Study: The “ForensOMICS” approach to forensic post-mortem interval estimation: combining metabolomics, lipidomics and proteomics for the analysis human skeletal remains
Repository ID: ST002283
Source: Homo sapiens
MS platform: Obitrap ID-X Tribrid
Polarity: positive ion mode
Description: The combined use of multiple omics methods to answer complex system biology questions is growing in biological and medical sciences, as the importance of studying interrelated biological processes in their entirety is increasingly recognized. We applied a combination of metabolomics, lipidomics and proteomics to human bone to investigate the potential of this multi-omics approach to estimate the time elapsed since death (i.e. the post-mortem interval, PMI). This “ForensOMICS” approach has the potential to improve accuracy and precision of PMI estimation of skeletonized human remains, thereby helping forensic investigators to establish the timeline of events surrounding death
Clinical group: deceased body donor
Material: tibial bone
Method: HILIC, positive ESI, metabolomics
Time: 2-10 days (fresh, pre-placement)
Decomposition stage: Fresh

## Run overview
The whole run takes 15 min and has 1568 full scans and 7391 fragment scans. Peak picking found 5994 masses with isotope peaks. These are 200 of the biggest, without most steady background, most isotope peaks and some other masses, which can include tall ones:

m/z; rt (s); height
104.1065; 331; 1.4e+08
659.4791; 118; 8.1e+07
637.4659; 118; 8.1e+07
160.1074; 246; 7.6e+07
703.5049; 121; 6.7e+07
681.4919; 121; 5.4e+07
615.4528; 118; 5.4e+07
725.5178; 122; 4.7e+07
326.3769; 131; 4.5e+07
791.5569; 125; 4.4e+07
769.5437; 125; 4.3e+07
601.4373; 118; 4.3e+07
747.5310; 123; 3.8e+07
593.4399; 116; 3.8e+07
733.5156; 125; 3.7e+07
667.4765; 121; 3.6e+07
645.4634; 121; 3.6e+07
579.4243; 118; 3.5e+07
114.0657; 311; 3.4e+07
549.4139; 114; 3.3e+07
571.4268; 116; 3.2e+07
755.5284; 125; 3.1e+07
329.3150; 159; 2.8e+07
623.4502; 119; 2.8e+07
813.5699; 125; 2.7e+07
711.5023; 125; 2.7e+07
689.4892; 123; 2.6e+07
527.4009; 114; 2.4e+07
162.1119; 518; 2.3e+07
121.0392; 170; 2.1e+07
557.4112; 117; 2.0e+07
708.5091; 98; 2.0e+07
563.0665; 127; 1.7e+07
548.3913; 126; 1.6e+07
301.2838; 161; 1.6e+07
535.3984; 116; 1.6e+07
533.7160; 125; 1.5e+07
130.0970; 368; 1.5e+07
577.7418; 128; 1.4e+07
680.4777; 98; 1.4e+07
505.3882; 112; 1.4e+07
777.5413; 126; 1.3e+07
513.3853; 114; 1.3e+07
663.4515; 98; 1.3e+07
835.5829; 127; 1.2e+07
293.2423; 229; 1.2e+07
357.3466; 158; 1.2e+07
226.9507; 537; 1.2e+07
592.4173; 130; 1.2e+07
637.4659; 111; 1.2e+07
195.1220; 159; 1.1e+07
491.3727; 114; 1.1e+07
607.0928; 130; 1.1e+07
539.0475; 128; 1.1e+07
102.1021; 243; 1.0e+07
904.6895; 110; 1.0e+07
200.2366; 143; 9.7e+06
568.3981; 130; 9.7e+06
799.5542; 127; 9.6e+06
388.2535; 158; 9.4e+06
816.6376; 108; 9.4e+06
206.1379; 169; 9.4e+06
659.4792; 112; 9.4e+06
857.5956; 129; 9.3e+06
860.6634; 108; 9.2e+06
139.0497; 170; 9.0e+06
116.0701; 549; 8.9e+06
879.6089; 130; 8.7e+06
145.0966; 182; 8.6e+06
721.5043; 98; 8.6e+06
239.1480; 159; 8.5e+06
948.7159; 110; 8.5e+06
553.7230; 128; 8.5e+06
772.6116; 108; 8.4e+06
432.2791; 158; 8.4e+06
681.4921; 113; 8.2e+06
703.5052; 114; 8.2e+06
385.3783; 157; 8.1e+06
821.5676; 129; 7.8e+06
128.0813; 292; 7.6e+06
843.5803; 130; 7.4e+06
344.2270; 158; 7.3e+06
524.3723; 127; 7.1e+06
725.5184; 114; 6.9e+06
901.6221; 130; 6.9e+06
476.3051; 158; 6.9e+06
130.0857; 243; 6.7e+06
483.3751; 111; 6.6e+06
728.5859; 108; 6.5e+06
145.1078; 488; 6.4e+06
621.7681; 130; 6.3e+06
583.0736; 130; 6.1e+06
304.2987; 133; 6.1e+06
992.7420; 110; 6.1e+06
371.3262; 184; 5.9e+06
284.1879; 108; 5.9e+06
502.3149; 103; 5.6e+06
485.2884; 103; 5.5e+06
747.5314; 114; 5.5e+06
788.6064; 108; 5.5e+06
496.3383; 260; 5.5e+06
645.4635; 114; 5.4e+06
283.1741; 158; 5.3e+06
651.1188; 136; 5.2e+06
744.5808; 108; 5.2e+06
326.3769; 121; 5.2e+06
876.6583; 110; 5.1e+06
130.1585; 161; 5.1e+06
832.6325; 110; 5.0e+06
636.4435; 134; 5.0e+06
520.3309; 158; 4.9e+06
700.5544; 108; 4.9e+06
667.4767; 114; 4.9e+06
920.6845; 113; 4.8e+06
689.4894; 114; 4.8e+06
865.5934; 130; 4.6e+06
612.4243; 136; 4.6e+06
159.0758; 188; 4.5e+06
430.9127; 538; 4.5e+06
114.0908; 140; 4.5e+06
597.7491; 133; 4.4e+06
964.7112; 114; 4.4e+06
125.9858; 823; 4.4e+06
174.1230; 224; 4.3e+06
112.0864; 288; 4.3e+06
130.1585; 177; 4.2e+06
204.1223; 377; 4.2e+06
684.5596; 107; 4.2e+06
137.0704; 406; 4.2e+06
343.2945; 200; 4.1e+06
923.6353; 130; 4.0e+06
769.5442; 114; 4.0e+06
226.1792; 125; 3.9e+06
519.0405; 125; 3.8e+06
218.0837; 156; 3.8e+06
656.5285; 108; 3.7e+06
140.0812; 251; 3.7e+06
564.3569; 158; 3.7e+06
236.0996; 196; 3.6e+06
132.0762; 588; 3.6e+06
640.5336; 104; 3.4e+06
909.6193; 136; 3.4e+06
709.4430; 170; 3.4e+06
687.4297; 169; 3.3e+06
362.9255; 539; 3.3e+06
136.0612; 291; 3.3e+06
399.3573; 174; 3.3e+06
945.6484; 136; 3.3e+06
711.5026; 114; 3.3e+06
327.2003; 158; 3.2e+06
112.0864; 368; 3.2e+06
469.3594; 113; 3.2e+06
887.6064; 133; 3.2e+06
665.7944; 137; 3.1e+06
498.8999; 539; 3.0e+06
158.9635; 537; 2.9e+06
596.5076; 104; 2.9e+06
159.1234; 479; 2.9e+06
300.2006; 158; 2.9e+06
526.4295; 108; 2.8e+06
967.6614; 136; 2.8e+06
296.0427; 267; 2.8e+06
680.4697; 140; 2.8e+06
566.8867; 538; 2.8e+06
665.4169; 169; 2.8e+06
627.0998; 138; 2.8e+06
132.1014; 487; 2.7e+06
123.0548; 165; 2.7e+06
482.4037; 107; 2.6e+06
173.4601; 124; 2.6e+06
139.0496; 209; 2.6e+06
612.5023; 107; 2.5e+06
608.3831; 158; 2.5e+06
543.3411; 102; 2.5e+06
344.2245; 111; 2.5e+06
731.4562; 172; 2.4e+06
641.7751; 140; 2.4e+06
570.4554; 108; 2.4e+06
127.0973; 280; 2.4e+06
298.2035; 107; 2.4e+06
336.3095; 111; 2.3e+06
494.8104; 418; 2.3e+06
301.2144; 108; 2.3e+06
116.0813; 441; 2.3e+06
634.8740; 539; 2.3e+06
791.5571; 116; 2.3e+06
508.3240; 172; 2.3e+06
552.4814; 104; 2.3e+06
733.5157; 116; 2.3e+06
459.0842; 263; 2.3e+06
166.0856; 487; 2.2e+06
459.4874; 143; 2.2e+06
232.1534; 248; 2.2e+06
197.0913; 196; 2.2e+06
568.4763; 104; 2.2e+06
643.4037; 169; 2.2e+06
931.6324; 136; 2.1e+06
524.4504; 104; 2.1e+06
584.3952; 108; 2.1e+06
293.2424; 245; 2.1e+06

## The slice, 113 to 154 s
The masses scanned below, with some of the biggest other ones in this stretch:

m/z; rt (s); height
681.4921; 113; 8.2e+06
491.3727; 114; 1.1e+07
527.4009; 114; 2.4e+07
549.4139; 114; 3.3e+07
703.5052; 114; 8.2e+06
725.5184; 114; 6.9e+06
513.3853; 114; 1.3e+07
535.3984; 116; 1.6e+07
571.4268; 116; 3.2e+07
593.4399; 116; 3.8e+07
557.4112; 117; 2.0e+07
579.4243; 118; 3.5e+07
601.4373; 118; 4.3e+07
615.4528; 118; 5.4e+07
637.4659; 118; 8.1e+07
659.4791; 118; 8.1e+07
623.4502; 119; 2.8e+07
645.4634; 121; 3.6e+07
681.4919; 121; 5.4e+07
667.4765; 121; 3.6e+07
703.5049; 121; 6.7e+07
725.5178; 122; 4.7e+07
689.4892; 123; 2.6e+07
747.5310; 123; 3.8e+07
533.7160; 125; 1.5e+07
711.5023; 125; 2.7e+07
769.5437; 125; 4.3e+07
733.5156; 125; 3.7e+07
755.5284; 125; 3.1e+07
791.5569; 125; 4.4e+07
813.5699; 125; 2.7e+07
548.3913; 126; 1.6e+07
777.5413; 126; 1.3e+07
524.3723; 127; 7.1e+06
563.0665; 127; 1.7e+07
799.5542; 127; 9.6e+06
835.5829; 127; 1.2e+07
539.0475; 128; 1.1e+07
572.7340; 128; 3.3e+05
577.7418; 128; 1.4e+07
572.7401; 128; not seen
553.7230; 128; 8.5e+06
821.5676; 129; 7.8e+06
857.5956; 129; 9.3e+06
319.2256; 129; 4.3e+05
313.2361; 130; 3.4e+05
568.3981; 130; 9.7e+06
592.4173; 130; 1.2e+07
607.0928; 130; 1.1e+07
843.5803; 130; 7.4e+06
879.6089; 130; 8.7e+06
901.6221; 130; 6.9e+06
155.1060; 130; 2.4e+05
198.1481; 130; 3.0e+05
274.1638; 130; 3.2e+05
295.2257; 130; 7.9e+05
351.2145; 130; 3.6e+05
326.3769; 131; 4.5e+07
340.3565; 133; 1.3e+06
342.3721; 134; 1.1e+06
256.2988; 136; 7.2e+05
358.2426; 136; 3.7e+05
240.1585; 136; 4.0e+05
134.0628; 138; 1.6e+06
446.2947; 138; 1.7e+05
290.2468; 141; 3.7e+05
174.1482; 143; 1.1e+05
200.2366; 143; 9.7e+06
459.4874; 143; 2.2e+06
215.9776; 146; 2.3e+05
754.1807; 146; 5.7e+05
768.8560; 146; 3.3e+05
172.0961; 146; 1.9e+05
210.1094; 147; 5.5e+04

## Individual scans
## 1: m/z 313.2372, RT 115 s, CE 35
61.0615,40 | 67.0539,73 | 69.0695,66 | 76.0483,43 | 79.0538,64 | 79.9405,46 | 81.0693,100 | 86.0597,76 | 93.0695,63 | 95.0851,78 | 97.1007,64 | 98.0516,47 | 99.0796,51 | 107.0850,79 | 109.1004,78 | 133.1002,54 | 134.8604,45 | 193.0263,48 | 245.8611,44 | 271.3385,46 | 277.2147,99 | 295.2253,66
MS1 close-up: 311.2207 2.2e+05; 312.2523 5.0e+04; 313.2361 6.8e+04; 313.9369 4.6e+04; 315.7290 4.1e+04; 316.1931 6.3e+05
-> Composition C18H33O4+; not identified further. This scan alone may not settle the call.
Peaks:
m/z 67.0539 C5H7+
m/z 69.0695 C5H9+
m/z 79.0538 C6H7+
m/z 81.0693 C6H9+
m/z 93.0695 C7H9+
m/z 95.0851 C7H11+
m/z 97.1007 C7H13+
m/z 99.0796 C6H11O+
m/z 107.0850 C8H11+
m/z 109.1004 C8H13+
m/z 133.1002 C10H13+
m/z 277.2147 C18H29O2+
m/z 295.2253 C18H31O3+
Structure candidates for C18H32O4 [M+H]+, most likely first:
7% CCCCCC(=O)CCCC(=O)CCCCCCCC(=O)O (in silico)
93% something else

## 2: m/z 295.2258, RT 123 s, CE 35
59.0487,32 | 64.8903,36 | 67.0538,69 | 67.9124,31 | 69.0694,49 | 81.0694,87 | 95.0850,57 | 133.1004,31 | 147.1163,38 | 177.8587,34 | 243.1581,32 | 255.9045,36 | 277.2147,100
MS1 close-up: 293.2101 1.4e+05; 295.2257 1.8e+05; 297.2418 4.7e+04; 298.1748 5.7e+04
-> Composition C18H31O3+; not identified further.
Peaks:
m/z 59.0487 C3H7O+
m/z 67.0538 C5H7+
m/z 69.0694 C5H9+
m/z 81.0694 C6H9+
m/z 95.0850 C7H11+
m/z 133.1004 C10H13+
m/z 147.1163 C11H15+
m/z 277.2147 C18H29O2+

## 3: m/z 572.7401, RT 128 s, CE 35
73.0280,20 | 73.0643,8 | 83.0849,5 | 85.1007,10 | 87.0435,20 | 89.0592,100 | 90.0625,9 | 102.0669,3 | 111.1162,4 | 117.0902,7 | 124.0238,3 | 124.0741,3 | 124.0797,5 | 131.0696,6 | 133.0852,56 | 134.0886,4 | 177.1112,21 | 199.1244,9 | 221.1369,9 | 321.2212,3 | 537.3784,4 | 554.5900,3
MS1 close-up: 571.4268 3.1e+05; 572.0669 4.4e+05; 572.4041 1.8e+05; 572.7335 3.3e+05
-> No confident formula. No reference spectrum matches.

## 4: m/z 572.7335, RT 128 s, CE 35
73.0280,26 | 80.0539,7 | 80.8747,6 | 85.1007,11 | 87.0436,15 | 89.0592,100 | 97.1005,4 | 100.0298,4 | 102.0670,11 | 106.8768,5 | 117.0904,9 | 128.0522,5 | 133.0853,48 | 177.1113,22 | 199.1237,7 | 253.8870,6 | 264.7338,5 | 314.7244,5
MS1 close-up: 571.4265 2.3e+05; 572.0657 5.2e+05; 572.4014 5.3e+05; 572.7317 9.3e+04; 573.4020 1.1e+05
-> No confident formula. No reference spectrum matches. The spectrum may be mixed.

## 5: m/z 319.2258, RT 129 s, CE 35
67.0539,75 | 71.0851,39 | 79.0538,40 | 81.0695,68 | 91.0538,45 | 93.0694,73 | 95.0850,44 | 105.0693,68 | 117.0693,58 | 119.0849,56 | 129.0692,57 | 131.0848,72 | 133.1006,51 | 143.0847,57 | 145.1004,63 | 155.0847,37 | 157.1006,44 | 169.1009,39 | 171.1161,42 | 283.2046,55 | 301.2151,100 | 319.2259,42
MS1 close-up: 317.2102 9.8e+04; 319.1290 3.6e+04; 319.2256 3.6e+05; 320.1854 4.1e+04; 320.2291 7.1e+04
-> Composition C20H31O3+; not identified further.
Peaks:
m/z 67.0539 C5H7+
m/z 71.0851 C5H11+
m/z 79.0538 C6H7+
m/z 81.0695 C6H9+
m/z 91.0538 C7H7+
m/z 93.0694 C7H9+
m/z 95.0850 C7H11+
m/z 105.0693 C8H9+
m/z 117.0693 C9H9+
m/z 119.0849 C9H11+
m/z 129.0692 C10H9+
m/z 131.0848 C10H11+
m/z 133.1006 C10H13+
m/z 143.0847 C11H11+
m/z 145.1004 C11H13+
m/z 155.0847 C12H11+
m/z 157.1006 C12H13+
m/z 169.1009 C13H13+
m/z 171.1161 C13H15+
m/z 283.2046 C20H27O+
m/z 301.2151 C20H29O2+
m/z 319.2259 precursor

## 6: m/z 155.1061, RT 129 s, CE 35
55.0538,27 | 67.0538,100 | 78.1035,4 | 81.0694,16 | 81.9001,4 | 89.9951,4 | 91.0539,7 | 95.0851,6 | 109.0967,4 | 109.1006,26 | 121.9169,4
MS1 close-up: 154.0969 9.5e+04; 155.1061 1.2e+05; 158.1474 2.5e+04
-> Composition C9H15O2+; not identified further.
Peaks:
m/z 55.0538 C4H7+
m/z 67.0538 C5H7+
m/z 81.0694 C6H9+
m/z 91.0539 C7H7+
m/z 95.0851 C7H11+
m/z 109.1006 C8H13+

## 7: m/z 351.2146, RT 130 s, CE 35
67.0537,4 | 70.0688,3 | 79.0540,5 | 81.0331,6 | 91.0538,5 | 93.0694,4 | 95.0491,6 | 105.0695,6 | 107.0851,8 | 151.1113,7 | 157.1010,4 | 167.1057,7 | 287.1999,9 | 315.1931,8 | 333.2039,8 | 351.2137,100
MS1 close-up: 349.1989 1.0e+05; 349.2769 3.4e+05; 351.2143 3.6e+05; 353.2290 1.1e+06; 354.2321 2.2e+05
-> Best ion formula, uncertain: C20H31O5+.
Peaks:
m/z 67.0537 C5H7+
m/z 79.0540 C6H7+
m/z 81.0331 C5H5O+
m/z 91.0538 C7H7+
m/z 93.0694 C7H9+
m/z 95.0491 C6H7O+
m/z 105.0695 C8H9+
m/z 107.0851 C8H11+
m/z 151.1113 C10H15O+
m/z 157.1010 C12H13+
m/z 167.1057 C10H15O2+
m/z 287.1999 C19H27O2+
m/z 315.1931 C20H27O3+
m/z 333.2039 C20H29O4+
m/z 351.2137 precursor

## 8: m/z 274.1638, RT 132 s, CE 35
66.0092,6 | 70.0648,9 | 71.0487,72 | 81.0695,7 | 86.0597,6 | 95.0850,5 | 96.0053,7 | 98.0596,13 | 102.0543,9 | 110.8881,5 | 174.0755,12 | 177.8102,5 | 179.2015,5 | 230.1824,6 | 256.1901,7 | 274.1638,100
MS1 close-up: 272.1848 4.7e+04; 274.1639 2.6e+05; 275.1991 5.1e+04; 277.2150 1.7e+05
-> Composition C13H24NO5+; not identified further.
Peaks:
m/z 70.0648 C4H8N+
m/z 71.0487 C4H7O+
m/z 81.0695 C6H9+
m/z 86.0597 C4H8NO+
m/z 95.0850 C7H11+
m/z 98.0596 C5H8NO+
m/z 102.0543 C4H8NO2+
m/z 174.0755 C7H12NO4+
m/z 274.1638 precursor

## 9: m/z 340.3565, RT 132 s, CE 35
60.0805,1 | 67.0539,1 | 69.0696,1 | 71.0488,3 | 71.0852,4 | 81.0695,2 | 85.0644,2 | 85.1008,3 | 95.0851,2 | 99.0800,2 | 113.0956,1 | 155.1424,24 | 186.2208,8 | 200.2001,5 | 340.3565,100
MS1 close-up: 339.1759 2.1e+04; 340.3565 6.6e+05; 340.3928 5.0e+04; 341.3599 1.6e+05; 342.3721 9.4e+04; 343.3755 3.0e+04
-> Composition C22H46NO+; not identified further.
Peaks:
m/z 71.0488 C4H7O+
m/z 71.0852 C5H11+
m/z 81.0695 C6H9+
m/z 85.0644 C5H9O+
m/z 85.1008 C6H13+
m/z 95.0851 C7H11+
m/z 99.0800 C6H11O+
m/z 113.0956 C7H13O+
m/z 155.1424 C10H19O+
m/z 186.2208 C12H28N+
m/z 200.2001 C12H26NO+
m/z 340.3565 precursor

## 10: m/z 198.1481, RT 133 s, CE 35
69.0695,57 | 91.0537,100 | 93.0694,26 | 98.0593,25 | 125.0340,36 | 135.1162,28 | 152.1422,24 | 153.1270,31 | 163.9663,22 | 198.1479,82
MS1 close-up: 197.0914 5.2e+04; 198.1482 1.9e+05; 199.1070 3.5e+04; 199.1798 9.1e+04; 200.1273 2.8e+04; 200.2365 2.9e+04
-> Composition C11H20NO2+; not identified further.
Peaks:
m/z 69.0695 C5H9+
m/z 91.0537 C7H7+
m/z 93.0694 C7H9+
m/z 98.0593 C5H8NO+
m/z 135.1162 C10H15+
m/z 152.1422 C10H18N+
m/z 153.1270 C10H17O+
m/z 198.1479 precursor

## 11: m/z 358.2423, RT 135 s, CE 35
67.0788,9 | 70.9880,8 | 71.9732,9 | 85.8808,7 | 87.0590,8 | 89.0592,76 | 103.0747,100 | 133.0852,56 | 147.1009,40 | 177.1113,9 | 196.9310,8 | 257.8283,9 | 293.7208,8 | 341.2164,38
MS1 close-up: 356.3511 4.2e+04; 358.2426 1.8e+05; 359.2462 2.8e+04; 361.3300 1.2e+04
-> [M+NH4]+ of C15H32O8, probably COCCOCCOCCOCCOCCOCCOCCO. Likely class: Organooxygen compounds.
Peaks:
m/z 89.0592 C4H9O2+
m/z 103.0747 C5H11O2+ (piece *CCOCCOC)
m/z 133.0852 C6H13O3+
m/z 147.1009 C7H15O3+ (piece *CCOCCOCCOC)
m/z 177.1113 C8H17O4+
Structure candidates for C15H32O8 [M+NH4]+, most likely first:
74% COCCOCCOCCOCCOCCOCCOCCO
26% something else

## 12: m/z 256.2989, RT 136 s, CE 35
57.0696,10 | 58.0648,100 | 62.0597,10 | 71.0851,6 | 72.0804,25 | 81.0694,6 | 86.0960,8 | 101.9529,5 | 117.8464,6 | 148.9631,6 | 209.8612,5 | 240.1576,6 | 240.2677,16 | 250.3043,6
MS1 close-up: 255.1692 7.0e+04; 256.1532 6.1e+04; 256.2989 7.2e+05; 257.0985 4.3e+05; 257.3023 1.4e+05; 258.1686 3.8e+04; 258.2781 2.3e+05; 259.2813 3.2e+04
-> Composition C17H38N+; not identified further. Likely class: Organonitrogen compounds.
Peaks:
m/z 57.0696 C4H9+
m/z 58.0648 C3H8N+
m/z 71.0851 C5H11+
m/z 72.0804 C4H10N+
m/z 86.0960 C5H12N+
m/z 240.2677 C16H34N+
Structure candidates, most likely first:
25% Trimethyltetradecylammonium, CCCCCCCCCCCCCC[N+](C)(C)C as [M]+
3% N,N-dimethylpentadecan-1-amine, CCCCCCCCCCCCCCCN(C)C as [M+H]+
72% something else

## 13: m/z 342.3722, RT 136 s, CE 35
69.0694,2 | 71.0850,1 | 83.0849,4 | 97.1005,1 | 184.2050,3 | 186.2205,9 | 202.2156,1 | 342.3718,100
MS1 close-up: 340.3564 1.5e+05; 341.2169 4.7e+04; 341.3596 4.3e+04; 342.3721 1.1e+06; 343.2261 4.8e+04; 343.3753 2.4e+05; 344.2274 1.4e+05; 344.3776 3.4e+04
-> Composition C22H48NO+; not identified further.
Peaks:
m/z 69.0694 C5H9+
m/z 71.0850 C5H11+
m/z 83.0849 C6H11+
m/z 97.1005 C7H13+
m/z 184.2050 C12H26N+
m/z 186.2205 C12H28N+
m/z 202.2156 C12H28NO+
m/z 342.3718 precursor

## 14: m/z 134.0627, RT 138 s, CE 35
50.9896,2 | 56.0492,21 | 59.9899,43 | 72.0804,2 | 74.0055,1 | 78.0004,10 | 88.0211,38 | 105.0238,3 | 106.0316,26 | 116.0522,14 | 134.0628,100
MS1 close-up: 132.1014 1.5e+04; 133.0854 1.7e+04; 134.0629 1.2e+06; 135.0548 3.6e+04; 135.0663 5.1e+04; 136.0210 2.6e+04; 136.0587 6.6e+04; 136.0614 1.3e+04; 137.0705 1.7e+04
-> Likely formula C5H11NOS ([M+H]+, ion C5H12NOS+).
Peaks:
m/z 50.9896 H3OS+
m/z 56.0492 C3H6N+
m/z 59.9899 CH2NS+
m/z 72.0804 C4H10N+
m/z 78.0004 CH4NOS+
m/z 88.0211 C3H6NS+
m/z 106.0316 C3H8NOS+
m/z 116.0522 C5H10NS+
m/z 134.0628 precursor

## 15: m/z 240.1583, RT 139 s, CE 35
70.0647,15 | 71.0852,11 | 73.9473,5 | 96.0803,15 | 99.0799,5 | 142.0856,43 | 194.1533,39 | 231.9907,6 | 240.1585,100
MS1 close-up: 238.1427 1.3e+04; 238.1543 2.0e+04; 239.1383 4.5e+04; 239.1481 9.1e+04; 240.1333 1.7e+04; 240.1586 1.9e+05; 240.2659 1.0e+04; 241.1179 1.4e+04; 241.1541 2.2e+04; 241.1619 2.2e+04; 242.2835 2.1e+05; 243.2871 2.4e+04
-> Likely formula C13H21NO3 ([M+H]+, ion C13H22NO3+). Likely class: Carboxylic acids and derivatives.
Peaks:
m/z 70.0647 C4H8N+
m/z 71.0852 C5H11+
m/z 96.0803 C6H10N+
m/z 99.0799 C6H11O+
m/z 142.0856 C7H12NO2+
m/z 194.1533 C12H20NO+
m/z 240.1585 precursor

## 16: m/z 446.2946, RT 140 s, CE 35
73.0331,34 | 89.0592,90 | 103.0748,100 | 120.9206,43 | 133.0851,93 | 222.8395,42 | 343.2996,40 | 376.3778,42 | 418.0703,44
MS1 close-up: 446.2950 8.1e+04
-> [M+NH4]+ of C19H40O10, probably nonaethylene glycol monomethyl ether, COCCOCCOCCOCCOCCOCCOCCOCCOCCO.
Peaks:
m/z 89.0592 C4H9O2+
m/z 103.0748 C5H11O2+ (piece *CCOCCOC)
m/z 133.0851 C6H13O3+
Structure candidates for C19H40O10 [M+NH4]+, most likely first:
70% nonaethylene glycol monomethyl ether, COCCOCCOCCOCCOCCOCCOCCOCCOCCO
30% something else

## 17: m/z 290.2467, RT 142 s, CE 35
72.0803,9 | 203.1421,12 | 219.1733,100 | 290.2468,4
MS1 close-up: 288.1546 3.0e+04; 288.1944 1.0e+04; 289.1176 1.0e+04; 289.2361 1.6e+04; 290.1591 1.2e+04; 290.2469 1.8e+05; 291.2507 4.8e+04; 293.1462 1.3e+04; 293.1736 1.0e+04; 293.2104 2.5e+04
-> Composition C19H32NO+; not identified further. Likely class: Benzene and substituted derivatives.
Peaks:
m/z 72.0803 C4H10N+
m/z 203.1421 C14H19O+
m/z 219.1733 C15H23O+
m/z 290.2468 precursor

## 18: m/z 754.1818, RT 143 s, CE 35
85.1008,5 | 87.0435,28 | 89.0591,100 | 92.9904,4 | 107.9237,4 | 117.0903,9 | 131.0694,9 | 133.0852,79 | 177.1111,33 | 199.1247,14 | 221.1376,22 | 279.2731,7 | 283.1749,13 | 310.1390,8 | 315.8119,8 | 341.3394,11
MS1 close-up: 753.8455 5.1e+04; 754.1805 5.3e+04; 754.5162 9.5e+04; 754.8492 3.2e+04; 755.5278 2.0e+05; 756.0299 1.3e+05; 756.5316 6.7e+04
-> No confident formula. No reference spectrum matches. The spectrum may be mixed.

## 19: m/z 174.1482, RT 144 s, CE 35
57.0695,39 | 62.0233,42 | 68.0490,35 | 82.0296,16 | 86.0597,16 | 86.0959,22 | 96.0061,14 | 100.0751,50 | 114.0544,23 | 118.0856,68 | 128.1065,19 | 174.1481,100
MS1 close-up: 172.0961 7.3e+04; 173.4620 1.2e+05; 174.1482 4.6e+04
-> Likely formula C9H19NO2 ([M+H]+, ion C9H20NO2+). Likely class: Carboxylic acids and derivatives.
Peaks:
m/z 57.0695 C4H9+
m/z 62.0233 CH4NO2+
m/z 68.0490 C4H6N+
m/z 86.0597 C4H8NO+
m/z 86.0959 C5H12N+
m/z 100.0751 C5H10NO+
m/z 118.0856 C5H12NO2+
m/z 128.1065 C7H14NO+
m/z 174.1481 precursor

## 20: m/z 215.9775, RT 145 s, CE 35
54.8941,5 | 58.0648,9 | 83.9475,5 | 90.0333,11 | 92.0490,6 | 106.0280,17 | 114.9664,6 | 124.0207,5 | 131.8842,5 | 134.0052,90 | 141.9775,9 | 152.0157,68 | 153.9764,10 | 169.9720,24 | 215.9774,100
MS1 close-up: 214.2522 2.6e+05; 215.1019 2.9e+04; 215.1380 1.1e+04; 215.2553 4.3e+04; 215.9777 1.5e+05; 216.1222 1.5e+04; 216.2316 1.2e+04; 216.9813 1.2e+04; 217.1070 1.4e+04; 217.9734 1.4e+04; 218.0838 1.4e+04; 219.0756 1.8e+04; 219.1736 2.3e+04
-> [M+H]+ of 2-Benzothiazolesulfonic acid (C7H5NO3S2); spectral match. S(=O)(=O)(O)c1nc2ccccc2s1. (Organoheterocyclic compounds / Benzothiazoles).
Peaks:
m/z 90.0333 C6H4N+
m/z 92.0490 C6H6N+
m/z 106.0280 C6H4NO+
m/z 114.9664 C4H3S2+
m/z 124.0207 C6H6NS+
m/z 134.0052 C7H4NS+ (piece *c1nc2ccccc2s1)
m/z 141.9775 C5H4NS2+
m/z 152.0157 C7H6NOS+
m/z 153.9764 C6H4NS2+
m/z 169.9720 C6H4NOS2+
m/z 215.9774 precursor

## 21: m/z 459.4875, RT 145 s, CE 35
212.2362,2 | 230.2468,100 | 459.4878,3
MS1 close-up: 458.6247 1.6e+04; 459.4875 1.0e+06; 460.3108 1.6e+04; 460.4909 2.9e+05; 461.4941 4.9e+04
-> Best ion formula, uncertain: C28H63N2O2+.
Peaks:
m/z 230.2468 C14H32NO+
m/z 459.4878 precursor

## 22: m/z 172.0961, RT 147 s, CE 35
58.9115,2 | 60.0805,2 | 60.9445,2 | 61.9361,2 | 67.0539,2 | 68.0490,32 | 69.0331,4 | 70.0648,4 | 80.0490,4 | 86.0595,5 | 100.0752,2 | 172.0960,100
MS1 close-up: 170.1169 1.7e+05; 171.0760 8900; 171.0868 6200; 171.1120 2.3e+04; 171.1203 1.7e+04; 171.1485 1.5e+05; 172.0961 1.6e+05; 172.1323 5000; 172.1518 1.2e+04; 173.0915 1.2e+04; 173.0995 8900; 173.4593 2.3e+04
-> Composition C8H14NO3+; not identified further.
Peaks:
m/z 60.0805 C3H10N+
m/z 67.0539 C5H7+
m/z 68.0490 C4H6N+
m/z 69.0331 C4H5O+
m/z 70.0648 C4H8N+
m/z 80.0490 C5H6N+
m/z 86.0595 C4H8NO+
m/z 100.0752 C5H10NO+
m/z 172.0960 precursor

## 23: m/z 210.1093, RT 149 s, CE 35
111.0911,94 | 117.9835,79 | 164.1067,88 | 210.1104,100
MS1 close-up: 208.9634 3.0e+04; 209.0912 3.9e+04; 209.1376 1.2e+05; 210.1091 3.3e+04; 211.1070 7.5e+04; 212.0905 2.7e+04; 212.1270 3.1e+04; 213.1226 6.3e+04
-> Composition C9H17NNaO3+; not identified further. Another ion of the same compound would help confirm this.

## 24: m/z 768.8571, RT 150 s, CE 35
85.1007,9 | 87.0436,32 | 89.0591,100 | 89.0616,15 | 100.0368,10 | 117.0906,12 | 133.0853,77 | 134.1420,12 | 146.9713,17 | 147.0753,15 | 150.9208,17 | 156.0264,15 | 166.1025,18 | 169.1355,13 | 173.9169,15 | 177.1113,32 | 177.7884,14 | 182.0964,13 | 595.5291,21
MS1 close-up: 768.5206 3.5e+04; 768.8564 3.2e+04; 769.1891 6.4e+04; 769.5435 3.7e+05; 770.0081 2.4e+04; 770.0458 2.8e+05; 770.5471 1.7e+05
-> No confident formula. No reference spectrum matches. The spectrum may be mixed.

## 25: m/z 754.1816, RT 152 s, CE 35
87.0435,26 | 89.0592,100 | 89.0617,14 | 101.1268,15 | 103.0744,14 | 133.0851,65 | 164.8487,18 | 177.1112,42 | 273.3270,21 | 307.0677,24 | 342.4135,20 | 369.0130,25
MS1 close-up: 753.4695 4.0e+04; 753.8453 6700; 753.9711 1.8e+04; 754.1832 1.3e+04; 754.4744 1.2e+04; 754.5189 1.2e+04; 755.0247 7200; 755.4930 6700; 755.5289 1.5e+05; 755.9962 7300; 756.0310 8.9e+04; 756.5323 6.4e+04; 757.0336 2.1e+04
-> Ranked ion formulas (unconfirmed): C32H36NO20+, score 0.08. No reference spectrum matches. The spectrum may be mixed.

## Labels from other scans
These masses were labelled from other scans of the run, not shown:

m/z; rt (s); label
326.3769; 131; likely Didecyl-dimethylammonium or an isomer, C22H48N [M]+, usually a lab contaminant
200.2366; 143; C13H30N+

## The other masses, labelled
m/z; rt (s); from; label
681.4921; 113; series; probably a PEG-type polymer or detergent, one of a series 44.026 Da apart in neutral mass
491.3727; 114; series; probably a PEG-type polymer or detergent, one of a series 44.026 Da apart in neutral mass
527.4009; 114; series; probably a PEG-type polymer or detergent, one of a series 44.026 Da apart in neutral mass
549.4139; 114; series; probably a PEG-type polymer or detergent, one of a series 44.026 Da apart in neutral mass
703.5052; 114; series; probably a PEG-type polymer or detergent, one of a series 44.026 Da apart in neutral mass
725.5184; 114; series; probably a PEG-type polymer or detergent, one of a series 44.026 Da apart in neutral mass
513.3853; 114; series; probably a PEG-type polymer or detergent, one of a series 44.026 Da apart in neutral mass
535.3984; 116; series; probably a PEG-type polymer or detergent, one of a series 44.026 Da apart in neutral mass
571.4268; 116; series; probably a PEG-type polymer or detergent, one of a series 44.026 Da apart in neutral mass
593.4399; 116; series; probably a PEG-type polymer or detergent, one of a series 44.026 Da apart in neutral mass
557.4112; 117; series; probably a PEG-type polymer or detergent, one of a series 44.026 Da apart in neutral mass
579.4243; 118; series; probably a PEG-type polymer or detergent, one of a series 44.026 Da apart in neutral mass
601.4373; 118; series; probably a PEG-type polymer or detergent, one of a series 44.026 Da apart in neutral mass
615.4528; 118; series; probably a PEG-type polymer or detergent, one of a series 44.026 Da apart in neutral mass
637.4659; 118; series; probably a PEG-type polymer or detergent, one of a series 44.026 Da apart in neutral mass
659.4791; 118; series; probably a PEG-type polymer or detergent, one of a series 44.026 Da apart in neutral mass
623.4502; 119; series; probably a PEG-type polymer or detergent, one of a series 44.026 Da apart in neutral mass
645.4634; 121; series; probably a PEG-type polymer or detergent, one of a series 44.026 Da apart in neutral mass
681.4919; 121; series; probably a PEG-type polymer or detergent, one of a series 44.026 Da apart in neutral mass
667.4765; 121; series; probably a PEG-type polymer or detergent, one of a series 44.026 Da apart in neutral mass
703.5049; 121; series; probably a PEG-type polymer or detergent, one of a series 44.026 Da apart in neutral mass
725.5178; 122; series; probably a PEG-type polymer or detergent, one of a series 44.026 Da apart in neutral mass
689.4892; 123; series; probably a PEG-type polymer or detergent, one of a series 44.026 Da apart in neutral mass
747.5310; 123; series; probably a PEG-type polymer or detergent, one of a series 44.026 Da apart in neutral mass
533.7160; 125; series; probably a PEG-type polymer or detergent, one of a series 44.026 Da apart in neutral mass
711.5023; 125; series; probably a PEG-type polymer or detergent, one of a series 44.026 Da apart in neutral mass
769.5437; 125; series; probably a PEG-type polymer or detergent, one of a series 44.026 Da apart in neutral mass
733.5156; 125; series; probably a PEG-type polymer or detergent, one of a series 44.026 Da apart in neutral mass
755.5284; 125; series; probably a PEG-type polymer or detergent, one of a series 44.026 Da apart in neutral mass
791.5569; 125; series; probably a PEG-type polymer or detergent, one of a series 44.026 Da apart in neutral mass
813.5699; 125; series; probably a PEG-type polymer or detergent, one of a series 44.026 Da apart in neutral mass
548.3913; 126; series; probably a PEG-type polymer or detergent, one of a series 44.026 Da apart in neutral mass
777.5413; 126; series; probably a PEG-type polymer or detergent, one of a series 44.026 Da apart in neutral mass
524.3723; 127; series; probably a PEG-type polymer or detergent, one of a series 44.026 Da apart in neutral mass
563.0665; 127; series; probably a PEG-type polymer or detergent, one of a series 44.026 Da apart in neutral mass
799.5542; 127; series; probably a PEG-type polymer or detergent, one of a series 44.026 Da apart in neutral mass
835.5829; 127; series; probably a PEG-type polymer or detergent, one of a series 44.026 Da apart in neutral mass
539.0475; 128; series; probably a PEG-type polymer or detergent, one of a series 44.026 Da apart in neutral mass
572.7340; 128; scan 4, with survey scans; probably an isotope peak of 572.0664
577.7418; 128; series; probably a PEG-type polymer or detergent, one of a series 44.026 Da apart in neutral mass
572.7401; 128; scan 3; unknown
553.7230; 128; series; probably a PEG-type polymer or detergent, one of a series 44.026 Da apart in neutral mass
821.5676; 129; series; probably a PEG-type polymer or detergent, one of a series 44.026 Da apart in neutral mass
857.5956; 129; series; probably a PEG-type polymer or detergent, one of a series 44.026 Da apart in neutral mass
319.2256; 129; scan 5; C20H31O3+
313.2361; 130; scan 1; probably C18H33O4+
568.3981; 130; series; probably a PEG-type polymer or detergent, one of a series 44.026 Da apart in neutral mass
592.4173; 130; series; probably a PEG-type polymer or detergent, one of a series 44.026 Da apart in neutral mass
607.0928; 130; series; probably a PEG-type polymer or detergent, one of a series 44.026 Da apart in neutral mass
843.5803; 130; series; probably a PEG-type polymer or detergent, one of a series 44.026 Da apart in neutral mass
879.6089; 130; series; probably a PEG-type polymer or detergent, one of a series 44.026 Da apart in neutral mass
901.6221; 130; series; probably a PEG-type polymer or detergent, one of a series 44.026 Da apart in neutral mass
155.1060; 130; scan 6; C9H15O2+
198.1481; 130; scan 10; C11H20NO2+
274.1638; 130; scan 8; C13H24NO5+
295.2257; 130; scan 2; C18H31O3+
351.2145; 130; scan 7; tentatively C20H31O5+
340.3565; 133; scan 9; C22H46NO+
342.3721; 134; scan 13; C22H48NO+
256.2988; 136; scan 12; C17H38N+
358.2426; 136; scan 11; likely COCCOCCOCCOCCOCCOCCOCCO, C15H32O8 [M+NH4]+, usually a lab contaminant
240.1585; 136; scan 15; probably C13H21NO3 [M+H]+
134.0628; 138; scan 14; probably C5H11NOS [M+H]+
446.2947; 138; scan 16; likely nonaethylene glycol monomethyl ether, C19H40O10 [M+NH4]+, usually a lab contaminant
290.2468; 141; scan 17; C19H32NO+
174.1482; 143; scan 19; probably C9H19NO2 [M+H]+
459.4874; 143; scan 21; tentatively C28H63N2O2+
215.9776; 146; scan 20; putatively 2-Benzothiazolesulfonic acid, C7H5NO3S2 [M+H]+, usually a lab contaminant
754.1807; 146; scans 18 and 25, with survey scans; probably an isotope peak of 753.8461
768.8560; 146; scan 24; unknown
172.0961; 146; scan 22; C8H14NO3+
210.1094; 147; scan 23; probably C9H17NNaO3+